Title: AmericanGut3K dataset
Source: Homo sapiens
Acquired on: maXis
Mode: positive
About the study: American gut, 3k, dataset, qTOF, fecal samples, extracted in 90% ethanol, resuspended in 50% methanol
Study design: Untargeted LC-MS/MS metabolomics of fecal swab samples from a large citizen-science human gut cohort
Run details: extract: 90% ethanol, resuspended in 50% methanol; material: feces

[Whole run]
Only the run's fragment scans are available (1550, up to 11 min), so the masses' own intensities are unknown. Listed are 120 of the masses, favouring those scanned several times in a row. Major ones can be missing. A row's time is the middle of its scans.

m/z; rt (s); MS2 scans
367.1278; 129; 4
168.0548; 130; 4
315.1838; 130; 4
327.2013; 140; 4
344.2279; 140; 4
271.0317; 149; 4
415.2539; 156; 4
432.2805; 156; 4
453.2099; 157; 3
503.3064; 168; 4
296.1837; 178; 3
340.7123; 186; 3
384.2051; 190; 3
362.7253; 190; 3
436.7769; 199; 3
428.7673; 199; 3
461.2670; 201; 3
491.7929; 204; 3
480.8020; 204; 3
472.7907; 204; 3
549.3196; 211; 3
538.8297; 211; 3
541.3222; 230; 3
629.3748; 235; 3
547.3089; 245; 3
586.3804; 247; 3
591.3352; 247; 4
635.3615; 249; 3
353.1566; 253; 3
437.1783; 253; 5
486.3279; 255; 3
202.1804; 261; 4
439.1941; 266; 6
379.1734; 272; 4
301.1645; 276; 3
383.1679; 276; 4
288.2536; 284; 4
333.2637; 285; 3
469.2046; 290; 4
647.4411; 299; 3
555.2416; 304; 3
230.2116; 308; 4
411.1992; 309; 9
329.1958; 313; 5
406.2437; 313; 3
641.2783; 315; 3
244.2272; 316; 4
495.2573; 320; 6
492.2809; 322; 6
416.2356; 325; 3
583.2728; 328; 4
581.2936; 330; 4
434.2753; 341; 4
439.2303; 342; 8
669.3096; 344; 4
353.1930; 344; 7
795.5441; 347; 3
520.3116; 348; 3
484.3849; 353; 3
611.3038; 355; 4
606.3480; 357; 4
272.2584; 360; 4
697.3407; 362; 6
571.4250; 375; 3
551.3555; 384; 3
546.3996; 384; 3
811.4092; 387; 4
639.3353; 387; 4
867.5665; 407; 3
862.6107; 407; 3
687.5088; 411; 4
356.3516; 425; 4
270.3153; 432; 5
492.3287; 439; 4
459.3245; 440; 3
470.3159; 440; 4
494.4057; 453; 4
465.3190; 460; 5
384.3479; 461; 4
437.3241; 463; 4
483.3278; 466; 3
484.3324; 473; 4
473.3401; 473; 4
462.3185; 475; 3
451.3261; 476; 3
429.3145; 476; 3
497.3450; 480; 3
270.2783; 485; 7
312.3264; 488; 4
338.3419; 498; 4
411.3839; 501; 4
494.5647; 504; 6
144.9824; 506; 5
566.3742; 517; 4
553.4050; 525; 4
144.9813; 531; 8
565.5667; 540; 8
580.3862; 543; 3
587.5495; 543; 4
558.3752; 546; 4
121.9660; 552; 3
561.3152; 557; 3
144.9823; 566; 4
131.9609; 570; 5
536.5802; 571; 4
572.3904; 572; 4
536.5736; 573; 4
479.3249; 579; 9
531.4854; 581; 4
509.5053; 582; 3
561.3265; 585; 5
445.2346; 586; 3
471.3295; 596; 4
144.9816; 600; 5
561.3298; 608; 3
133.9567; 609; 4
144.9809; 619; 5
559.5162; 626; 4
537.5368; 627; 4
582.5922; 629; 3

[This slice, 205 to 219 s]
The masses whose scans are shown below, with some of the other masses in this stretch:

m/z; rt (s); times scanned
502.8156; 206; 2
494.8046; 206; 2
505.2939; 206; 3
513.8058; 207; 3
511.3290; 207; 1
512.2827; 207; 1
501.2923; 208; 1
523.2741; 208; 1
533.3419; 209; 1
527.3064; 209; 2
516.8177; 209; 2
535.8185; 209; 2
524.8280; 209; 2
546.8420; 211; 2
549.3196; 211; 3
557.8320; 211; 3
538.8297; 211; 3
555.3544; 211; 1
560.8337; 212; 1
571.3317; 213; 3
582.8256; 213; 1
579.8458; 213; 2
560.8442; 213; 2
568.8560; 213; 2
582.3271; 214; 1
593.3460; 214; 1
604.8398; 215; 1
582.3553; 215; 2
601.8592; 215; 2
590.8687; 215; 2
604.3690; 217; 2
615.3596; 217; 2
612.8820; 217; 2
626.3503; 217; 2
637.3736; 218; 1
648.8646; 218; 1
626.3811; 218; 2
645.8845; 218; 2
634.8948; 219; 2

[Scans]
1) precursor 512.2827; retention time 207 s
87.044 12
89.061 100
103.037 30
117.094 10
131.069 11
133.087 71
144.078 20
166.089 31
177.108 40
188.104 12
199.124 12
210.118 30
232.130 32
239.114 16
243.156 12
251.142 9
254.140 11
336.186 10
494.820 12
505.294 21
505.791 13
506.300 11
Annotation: By mass alone: 87.044 C4H7O2+.

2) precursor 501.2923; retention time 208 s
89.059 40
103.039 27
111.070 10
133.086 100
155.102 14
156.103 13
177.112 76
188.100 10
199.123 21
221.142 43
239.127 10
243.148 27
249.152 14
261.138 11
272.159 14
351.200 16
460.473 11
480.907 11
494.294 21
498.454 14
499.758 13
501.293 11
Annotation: Tentative composition C22H45O12+. This scan alone may not settle the call.

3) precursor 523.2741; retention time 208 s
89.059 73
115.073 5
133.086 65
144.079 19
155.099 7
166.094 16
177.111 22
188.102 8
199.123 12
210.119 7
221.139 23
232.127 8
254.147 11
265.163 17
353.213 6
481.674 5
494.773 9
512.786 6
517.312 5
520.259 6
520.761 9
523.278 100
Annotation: By mass alone: 89.059 C4H9O2+. Possible markers: 89.059 (polyethylene glycol unit).

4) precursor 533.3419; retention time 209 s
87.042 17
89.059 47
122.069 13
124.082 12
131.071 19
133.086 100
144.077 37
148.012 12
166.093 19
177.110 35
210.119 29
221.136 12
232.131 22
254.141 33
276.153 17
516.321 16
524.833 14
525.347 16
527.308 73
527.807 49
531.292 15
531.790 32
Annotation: By mass alone: 131.071 C6H11O3+, 89.059 C4H9O2+. Possible markers: 89.059 (polyethylene glycol unit).

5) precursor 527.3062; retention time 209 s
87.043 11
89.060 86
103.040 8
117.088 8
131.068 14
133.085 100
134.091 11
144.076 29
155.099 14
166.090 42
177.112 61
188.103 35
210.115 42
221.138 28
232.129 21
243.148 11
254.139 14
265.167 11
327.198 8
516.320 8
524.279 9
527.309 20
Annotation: Tentative composition C24H47O12+. This scan alone may not settle the call. Confidence 0.72.
Peak formulas, by exact mass: m/z 527.309 precursor | m/z 221.138 C10H21O5+ | m/z 177.112 C8H17O4+ | m/z 89.060 C4H9O2+ | m/z 87.043 C4H7O2+

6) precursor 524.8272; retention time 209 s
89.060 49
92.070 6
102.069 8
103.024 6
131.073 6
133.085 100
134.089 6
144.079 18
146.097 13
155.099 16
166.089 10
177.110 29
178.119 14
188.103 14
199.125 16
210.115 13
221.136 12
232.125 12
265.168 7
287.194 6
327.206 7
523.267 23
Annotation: By mass alone: 146.097 C10H12N+, 92.070 C3H10NO2+, 89.060 C4H9O2+. Possible markers: 89.060 (polyethylene glycol unit).

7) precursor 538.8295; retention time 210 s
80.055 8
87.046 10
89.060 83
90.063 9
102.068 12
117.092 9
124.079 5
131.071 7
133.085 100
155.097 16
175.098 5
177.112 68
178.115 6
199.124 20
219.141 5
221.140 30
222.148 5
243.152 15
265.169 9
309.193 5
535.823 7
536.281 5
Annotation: By mass alone: 131.071 C6H11O3+, 89.060 C4H9O2+. Possible markers: 89.060 (polyethylene glycol unit).

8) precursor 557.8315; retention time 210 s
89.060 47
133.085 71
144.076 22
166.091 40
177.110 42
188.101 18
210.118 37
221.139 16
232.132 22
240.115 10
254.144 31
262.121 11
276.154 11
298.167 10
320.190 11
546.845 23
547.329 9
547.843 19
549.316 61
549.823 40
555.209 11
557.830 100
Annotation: By mass alone: 89.060 C4H9O2+. Possible markers: 89.060 (polyethylene glycol unit).

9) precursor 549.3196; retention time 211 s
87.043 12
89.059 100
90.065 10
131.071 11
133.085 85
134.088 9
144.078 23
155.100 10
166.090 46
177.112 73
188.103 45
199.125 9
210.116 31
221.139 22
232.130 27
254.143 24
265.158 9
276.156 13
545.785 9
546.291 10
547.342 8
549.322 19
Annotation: By mass alone: 131.071 C6H11O3+, 89.059 C4H9O2+, 87.043 C4H7O2+. Possible markers: 89.059 (polyethylene glycol unit). Tentative formulas, best first: C26H49N2O8S+ 0.13; C27H50O9P+ 0.12.

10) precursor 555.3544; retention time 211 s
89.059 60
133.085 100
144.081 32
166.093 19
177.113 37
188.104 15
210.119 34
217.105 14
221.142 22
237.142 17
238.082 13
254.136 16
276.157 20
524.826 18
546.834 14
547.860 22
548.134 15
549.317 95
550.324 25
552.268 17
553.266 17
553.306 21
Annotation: Tentative composition C30H51O9+. This scan alone may not settle the call. Some main peaks are unassigned, so the spectrum may be mixed.

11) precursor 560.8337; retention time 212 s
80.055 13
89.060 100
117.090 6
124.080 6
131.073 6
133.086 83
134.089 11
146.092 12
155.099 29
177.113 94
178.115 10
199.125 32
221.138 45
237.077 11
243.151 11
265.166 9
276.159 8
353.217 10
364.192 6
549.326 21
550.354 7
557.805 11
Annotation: By mass alone: 89.060 C4H9O2+. Possible markers: 89.060 (polyethylene glycol unit).

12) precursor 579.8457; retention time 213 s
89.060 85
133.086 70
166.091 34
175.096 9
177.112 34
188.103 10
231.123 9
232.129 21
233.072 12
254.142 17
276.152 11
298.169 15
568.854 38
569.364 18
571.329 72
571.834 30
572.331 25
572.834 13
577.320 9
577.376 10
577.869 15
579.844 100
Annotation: By mass alone: 89.060 C4H9O2+. Possible markers: 89.060 (polyethylene glycol unit).

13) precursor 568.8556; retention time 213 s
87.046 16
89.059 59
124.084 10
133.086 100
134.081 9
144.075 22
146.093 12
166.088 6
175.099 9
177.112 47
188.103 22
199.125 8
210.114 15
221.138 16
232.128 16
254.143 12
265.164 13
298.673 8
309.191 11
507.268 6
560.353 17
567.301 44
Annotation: By mass alone: 134.081 C5H12NO3+, 89.059 C4H9O2+. Possible markers: 89.059 (polyethylene glycol unit).

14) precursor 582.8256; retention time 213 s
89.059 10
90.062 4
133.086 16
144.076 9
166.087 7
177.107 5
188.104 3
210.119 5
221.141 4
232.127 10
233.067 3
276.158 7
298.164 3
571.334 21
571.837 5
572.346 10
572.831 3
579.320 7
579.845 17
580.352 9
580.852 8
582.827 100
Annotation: By mass alone: 144.076 C5H10N3O2+, 89.059 C4H9O2+. Possible markers: 89.059 (polyethylene glycol unit).

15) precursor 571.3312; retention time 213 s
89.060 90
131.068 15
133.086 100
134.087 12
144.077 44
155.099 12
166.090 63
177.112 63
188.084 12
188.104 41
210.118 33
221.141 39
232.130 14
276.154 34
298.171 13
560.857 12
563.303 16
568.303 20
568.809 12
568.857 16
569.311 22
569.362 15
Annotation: By mass alone: 89.060 C4H9O2+. Possible markers: 89.060 (polyethylene glycol unit).

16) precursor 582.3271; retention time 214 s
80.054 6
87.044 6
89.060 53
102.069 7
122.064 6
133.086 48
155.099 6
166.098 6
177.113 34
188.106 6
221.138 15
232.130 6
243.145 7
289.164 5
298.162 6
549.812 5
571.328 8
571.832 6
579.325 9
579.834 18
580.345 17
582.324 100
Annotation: By mass alone: 89.060 C4H9O2+, 87.044 C4H7O2+. Possible markers: 89.060 (polyethylene glycol unit). Tentative formulas, best first: C30H48NO10+ 0.09.

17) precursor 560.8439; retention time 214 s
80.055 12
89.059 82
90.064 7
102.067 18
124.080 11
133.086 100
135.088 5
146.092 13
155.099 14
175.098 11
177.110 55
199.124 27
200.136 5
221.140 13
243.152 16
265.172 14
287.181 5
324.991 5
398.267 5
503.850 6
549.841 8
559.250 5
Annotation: By mass alone: 89.059 C4H9O2+. Possible markers: 89.059 (polyethylene glycol unit).

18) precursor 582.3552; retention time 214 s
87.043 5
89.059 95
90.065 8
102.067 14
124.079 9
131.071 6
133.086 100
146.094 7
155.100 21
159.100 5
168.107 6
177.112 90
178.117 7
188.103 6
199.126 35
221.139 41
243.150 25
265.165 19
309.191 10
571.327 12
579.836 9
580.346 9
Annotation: By mass alone: 131.071 C6H11O3+, 89.059 C4H9O2+, 87.043 C4H7O2+. Possible markers: 89.059 (polyethylene glycol unit).

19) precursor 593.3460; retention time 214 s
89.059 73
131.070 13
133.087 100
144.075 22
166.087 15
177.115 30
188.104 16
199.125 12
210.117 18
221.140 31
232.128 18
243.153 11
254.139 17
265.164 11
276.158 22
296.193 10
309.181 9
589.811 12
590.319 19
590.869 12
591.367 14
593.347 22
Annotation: By mass alone: 89.059 C4H9O2+. Possible markers: 89.059 (polyethylene glycol unit).

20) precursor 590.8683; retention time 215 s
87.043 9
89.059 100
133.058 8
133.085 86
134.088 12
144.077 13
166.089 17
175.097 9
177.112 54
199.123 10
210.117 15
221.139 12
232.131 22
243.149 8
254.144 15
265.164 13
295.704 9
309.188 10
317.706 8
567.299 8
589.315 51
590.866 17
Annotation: By mass alone: 89.059 C4H9O2+, 87.043 C4H7O2+. Possible markers: 89.059 (polyethylene glycol unit).

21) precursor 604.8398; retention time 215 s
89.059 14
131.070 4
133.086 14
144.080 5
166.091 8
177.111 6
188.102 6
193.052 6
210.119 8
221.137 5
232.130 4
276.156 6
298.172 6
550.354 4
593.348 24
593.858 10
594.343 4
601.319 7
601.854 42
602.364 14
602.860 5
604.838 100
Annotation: By mass alone: 144.080 C10H10N+, 89.059 C4H9O2+. Possible markers: 89.059 (polyethylene glycol unit).

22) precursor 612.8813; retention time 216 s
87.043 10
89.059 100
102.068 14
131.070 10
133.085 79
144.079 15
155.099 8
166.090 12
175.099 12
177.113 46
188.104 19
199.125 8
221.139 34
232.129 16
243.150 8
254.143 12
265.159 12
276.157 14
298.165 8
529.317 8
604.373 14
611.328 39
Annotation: By mass alone: 89.059 C4H9O2+, 87.043 C4H7O2+. Possible markers: 89.059 (polyethylene glycol unit).

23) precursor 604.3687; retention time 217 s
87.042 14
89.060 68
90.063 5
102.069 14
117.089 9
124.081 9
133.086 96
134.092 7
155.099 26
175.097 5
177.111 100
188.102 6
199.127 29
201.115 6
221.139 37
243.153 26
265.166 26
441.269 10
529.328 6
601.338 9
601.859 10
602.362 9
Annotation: Tentative composition C30H54NO11+. This scan alone may not settle the call. Confidence 0.89.
Peak formulas, by exact mass: m/z 441.269 C20H41O10+ | m/z 265.166 C15H23NO3+• | m/z 221.139 C10H21O5+ | m/z 177.111 C8H17O4+ | m/z 175.097 C8H15O4+ | m/z 89.060 C4H9O2+

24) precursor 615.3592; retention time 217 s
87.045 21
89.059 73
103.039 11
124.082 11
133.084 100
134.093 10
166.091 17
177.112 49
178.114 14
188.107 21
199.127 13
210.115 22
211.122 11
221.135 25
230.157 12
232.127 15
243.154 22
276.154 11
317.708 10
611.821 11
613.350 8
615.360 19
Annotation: Tentative composition C28H55O14+. This ion alone may not settle the call. Some main peaks are unassigned, so the spectrum may be mixed.

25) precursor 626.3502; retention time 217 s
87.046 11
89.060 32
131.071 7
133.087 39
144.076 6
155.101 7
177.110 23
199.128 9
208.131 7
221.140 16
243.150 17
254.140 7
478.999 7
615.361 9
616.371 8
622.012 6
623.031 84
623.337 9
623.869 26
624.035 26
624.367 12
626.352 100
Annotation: Tentative composition C30H53NNaO11+. This ion alone may not settle the call.

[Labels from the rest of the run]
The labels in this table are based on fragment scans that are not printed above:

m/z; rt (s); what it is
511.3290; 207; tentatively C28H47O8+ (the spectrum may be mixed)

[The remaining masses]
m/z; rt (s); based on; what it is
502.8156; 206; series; probably an ethoxylated polymer, one of a series 44.026 Da apart in neutral mass
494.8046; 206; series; probably an ethoxylated polymer, one of a series 44.026 Da apart in neutral mass
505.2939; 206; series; probably an ethoxylated polymer, one of a series 44.026 Da apart in neutral mass
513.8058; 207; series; probably an ethoxylated polymer, one of a series 44.026 Da apart in neutral mass
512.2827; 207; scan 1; unknown
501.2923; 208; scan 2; tentatively C22H45O12+
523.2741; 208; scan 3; unknown
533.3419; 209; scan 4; unknown
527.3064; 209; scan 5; tentatively C24H47O12+, in a PEG-type series, so probably a contaminant
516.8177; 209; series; probably an ethoxylated polymer, one of a series 44.026 Da apart in neutral mass
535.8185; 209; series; probably an ethoxylated polymer, one of a series 44.026 Da apart in neutral mass
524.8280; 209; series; probably an ethoxylated polymer, one of a series 44.026 Da apart in neutral mass
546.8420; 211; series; probably an ethoxylated polymer, one of a series 44.026 Da apart in neutral mass
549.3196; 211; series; probably an ethoxylated polymer, one of a series 44.026 Da apart in neutral mass
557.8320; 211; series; probably an ethoxylated polymer, one of a series 44.026 Da apart in neutral mass
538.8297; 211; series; probably an ethoxylated polymer, one of a series 44.026 Da apart in neutral mass
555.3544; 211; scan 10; tentatively C30H51O9+ (the spectrum may be mixed)
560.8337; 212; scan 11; unknown
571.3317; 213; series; probably an ethoxylated polymer, one of a series 44.026 Da apart in neutral mass
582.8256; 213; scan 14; unknown
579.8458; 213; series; probably an ethoxylated polymer, one of a series 44.026 Da apart in neutral mass
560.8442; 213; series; probably an ethoxylated polymer, one of a series 44.026 Da apart in neutral mass
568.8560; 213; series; probably an ethoxylated polymer, one of a series 44.026 Da apart in neutral mass
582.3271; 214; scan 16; unknown
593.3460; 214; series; probably an ethoxylated polymer, one of a series 44.026 Da apart in neutral mass
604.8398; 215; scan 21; unknown
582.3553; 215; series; probably an ethoxylated polymer, one of a series 44.026 Da apart in neutral mass
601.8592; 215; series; probably an ethoxylated polymer, one of a series 44.026 Da apart in neutral mass
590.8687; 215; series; probably an ethoxylated polymer, one of a series 44.026 Da apart in neutral mass
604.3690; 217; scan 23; tentatively C30H54NO11+, in a PEG-type series, so probably a contaminant
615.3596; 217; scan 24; tentatively C28H55O14+ (the spectrum may be mixed), in a PEG-type series, so probably a contaminant
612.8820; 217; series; probably an ethoxylated polymer, one of a series 44.026 Da apart in neutral mass
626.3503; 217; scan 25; tentatively C30H53NNaO11+
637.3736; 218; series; probably an ethoxylated polymer, one of a series 44.026 Da apart in neutral mass
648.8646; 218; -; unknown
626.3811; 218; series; probably an ethoxylated polymer, one of a series 44.026 Da apart in neutral mass
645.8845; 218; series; probably an ethoxylated polymer, one of a series 44.026 Da apart in neutral mass
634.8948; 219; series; probably an ethoxylated polymer, one of a series 44.026 Da apart in neutral mass